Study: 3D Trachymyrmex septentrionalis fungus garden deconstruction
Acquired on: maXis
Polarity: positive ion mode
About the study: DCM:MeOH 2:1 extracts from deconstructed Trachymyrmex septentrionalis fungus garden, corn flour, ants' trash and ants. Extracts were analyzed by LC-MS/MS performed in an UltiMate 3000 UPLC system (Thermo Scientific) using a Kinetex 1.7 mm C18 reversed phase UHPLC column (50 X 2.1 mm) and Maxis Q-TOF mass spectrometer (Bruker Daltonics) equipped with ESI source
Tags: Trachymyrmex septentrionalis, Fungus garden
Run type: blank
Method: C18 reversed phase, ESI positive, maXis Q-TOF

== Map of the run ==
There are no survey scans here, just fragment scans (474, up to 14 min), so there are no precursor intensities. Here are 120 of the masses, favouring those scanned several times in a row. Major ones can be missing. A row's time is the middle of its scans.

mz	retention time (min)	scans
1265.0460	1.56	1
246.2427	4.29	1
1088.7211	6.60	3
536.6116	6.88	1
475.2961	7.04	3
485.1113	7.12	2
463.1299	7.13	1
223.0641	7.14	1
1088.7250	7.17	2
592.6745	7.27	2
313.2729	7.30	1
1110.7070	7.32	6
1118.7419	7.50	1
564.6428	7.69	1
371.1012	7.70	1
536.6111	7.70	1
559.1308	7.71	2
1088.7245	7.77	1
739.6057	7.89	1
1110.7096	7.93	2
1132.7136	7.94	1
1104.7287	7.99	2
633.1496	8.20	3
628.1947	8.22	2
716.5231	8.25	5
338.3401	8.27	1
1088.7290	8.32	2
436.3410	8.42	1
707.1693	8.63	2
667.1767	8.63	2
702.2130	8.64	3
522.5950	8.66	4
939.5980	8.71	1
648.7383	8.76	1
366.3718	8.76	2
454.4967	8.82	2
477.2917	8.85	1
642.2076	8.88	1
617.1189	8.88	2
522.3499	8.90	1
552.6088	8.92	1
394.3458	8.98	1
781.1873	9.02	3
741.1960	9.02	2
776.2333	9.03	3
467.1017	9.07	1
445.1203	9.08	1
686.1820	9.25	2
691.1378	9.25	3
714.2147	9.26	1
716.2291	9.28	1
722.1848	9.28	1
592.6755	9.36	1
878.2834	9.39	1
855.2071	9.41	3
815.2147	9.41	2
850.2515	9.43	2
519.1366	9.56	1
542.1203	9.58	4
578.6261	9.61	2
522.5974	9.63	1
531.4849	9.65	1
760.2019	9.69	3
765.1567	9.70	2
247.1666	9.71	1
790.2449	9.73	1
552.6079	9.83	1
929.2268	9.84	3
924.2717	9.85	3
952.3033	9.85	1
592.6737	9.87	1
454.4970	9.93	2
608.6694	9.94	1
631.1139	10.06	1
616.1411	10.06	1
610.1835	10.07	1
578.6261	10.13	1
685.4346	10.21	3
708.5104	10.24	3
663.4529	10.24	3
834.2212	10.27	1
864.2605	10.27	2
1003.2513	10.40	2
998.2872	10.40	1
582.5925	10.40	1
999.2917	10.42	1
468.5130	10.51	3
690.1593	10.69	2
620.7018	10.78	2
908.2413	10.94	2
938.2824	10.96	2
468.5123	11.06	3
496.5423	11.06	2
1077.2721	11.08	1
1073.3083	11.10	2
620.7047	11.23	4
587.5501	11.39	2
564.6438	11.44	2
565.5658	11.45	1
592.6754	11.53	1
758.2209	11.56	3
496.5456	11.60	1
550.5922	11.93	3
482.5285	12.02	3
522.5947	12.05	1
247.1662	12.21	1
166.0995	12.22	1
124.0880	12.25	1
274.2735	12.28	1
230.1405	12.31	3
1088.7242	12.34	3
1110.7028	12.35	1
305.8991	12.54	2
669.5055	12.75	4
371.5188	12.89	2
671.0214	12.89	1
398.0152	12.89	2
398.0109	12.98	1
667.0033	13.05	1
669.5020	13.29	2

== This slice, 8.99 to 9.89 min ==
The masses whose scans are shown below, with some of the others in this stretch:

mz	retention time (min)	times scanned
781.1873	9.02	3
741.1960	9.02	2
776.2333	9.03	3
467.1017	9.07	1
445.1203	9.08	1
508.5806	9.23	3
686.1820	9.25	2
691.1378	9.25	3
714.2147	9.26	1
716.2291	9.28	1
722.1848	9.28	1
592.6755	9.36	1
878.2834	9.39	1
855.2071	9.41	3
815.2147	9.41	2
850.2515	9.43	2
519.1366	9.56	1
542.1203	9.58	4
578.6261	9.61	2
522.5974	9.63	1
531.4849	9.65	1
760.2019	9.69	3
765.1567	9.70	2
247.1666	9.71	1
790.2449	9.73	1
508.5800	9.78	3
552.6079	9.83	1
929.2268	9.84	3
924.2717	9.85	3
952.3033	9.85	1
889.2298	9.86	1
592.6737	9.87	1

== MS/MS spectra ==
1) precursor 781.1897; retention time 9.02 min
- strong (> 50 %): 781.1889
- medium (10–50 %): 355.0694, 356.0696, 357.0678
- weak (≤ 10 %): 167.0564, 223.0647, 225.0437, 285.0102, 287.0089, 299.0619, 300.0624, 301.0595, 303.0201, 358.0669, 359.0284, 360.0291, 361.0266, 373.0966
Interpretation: Likely siloxane background ion.

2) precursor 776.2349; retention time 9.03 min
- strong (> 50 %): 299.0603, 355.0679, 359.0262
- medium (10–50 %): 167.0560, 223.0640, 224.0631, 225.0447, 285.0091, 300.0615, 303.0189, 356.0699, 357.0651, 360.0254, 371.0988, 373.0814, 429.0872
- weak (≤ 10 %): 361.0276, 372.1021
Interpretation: Likely siloxane background ion.

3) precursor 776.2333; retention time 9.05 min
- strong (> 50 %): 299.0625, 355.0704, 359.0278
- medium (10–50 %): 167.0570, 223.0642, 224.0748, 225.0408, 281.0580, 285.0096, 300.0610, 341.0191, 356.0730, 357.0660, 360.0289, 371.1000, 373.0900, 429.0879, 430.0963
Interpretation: Likely siloxane background ion.

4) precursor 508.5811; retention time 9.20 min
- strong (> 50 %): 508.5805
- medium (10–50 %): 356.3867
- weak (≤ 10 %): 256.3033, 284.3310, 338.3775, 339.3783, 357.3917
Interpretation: Tentative composition C35H74N+. This scan alone may not settle the call.

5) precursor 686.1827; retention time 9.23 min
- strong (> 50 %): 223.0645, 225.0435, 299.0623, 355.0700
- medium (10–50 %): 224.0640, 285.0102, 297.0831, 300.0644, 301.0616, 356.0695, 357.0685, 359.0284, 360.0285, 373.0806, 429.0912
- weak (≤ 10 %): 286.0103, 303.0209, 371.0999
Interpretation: Likely siloxane background ion.

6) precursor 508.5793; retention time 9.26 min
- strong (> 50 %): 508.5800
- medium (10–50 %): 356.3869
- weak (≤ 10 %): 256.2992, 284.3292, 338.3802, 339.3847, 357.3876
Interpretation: Tentative composition C35H74N+. This scan alone may not settle the call.

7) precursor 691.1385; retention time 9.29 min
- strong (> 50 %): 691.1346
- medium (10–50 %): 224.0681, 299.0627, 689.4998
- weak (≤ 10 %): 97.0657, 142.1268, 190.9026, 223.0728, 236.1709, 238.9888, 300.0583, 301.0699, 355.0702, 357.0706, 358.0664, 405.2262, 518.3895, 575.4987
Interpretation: Fragments with one fitting formula: 97.0657 C6H9O+. No formula scored well. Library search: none.

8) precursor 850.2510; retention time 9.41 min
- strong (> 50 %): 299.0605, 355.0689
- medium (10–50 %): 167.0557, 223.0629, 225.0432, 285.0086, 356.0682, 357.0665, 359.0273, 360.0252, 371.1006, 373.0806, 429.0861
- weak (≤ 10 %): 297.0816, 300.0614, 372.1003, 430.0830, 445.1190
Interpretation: Likely siloxane background ion.

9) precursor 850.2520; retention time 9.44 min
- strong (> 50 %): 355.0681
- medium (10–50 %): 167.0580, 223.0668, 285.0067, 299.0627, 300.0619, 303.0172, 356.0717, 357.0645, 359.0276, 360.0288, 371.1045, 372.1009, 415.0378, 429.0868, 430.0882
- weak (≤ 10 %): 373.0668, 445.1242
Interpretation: Likely siloxane background ion.

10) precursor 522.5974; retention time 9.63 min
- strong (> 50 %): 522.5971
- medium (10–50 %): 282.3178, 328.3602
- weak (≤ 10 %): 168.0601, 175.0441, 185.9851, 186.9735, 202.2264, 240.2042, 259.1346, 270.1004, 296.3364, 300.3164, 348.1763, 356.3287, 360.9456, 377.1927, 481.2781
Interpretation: Tentative composition C36H76N+.

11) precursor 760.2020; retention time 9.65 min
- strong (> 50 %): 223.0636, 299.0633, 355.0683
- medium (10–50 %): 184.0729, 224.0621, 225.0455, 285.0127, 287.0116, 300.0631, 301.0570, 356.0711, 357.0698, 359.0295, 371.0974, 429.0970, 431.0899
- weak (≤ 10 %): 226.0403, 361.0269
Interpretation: Likely siloxane background ion.

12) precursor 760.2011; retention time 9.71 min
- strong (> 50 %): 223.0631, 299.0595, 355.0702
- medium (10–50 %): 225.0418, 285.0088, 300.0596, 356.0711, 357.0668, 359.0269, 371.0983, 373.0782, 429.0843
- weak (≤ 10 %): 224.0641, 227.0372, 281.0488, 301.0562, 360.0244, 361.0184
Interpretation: Likely siloxane background ion. This scan alone may not settle the call.

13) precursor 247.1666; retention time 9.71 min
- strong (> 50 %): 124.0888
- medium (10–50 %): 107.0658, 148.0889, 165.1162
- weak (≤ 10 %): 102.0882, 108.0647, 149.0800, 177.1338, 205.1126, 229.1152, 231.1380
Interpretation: Tentative composition C12H19N6+. The call may need more than this one scan. Some main peaks are unassigned, so the spectrum may be mixed.

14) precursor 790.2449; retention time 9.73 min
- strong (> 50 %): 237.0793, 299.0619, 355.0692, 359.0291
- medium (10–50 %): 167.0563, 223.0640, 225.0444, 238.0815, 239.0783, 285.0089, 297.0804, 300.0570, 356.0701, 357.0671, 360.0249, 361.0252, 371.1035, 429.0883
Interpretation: Likely siloxane background ion.

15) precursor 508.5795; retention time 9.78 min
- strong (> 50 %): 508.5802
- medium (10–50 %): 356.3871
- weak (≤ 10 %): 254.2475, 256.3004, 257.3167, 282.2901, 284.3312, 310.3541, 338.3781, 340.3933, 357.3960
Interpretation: Composition C35H74N+; not identified further. This scan alone may not settle the call.

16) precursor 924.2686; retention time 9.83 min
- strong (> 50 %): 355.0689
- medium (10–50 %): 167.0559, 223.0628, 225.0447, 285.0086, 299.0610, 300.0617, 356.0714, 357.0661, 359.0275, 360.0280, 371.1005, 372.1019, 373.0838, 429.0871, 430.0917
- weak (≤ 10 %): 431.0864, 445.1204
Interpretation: Likely siloxane background ion.

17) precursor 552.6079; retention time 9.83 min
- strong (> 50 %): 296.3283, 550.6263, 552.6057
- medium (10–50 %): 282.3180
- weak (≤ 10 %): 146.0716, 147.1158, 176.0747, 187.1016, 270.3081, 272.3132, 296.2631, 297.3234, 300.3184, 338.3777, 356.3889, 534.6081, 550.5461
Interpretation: Tentative composition C37H78NO+. This scan alone may not settle the call.

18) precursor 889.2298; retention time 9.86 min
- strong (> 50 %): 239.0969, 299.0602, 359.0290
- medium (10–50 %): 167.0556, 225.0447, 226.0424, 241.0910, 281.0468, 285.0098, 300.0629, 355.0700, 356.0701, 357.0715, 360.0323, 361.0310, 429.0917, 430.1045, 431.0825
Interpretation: Likely siloxane background ion.

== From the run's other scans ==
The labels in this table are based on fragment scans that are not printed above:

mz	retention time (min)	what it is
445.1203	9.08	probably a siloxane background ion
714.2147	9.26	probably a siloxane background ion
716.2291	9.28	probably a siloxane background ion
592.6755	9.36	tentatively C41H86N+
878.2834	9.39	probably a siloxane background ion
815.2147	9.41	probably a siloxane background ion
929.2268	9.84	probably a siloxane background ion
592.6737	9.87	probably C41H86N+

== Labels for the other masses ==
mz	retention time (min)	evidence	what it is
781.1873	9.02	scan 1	probably a siloxane background ion
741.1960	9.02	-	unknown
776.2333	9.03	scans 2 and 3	probably a siloxane background ion
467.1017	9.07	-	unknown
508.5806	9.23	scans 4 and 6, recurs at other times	tentatively C35H74N+ (perhaps background, or a peak's tail)
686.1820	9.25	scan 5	probably a siloxane background ion
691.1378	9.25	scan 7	unknown
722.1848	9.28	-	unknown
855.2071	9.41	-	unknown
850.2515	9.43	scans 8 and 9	probably a siloxane background ion
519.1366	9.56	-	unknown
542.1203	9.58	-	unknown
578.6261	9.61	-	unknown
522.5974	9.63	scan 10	tentatively C36H76N+
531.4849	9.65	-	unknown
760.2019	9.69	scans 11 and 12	probably a siloxane background ion
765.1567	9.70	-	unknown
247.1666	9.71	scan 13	tentatively C12H19N6+ (the spectrum may be mixed)
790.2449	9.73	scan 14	probably a siloxane background ion
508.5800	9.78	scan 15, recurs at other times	probably C35H74N+ (perhaps background, or a peak's tail)
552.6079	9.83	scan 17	tentatively C37H78NO+
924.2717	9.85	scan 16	probably a siloxane background ion
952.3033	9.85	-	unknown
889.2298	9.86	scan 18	probably a siloxane background ion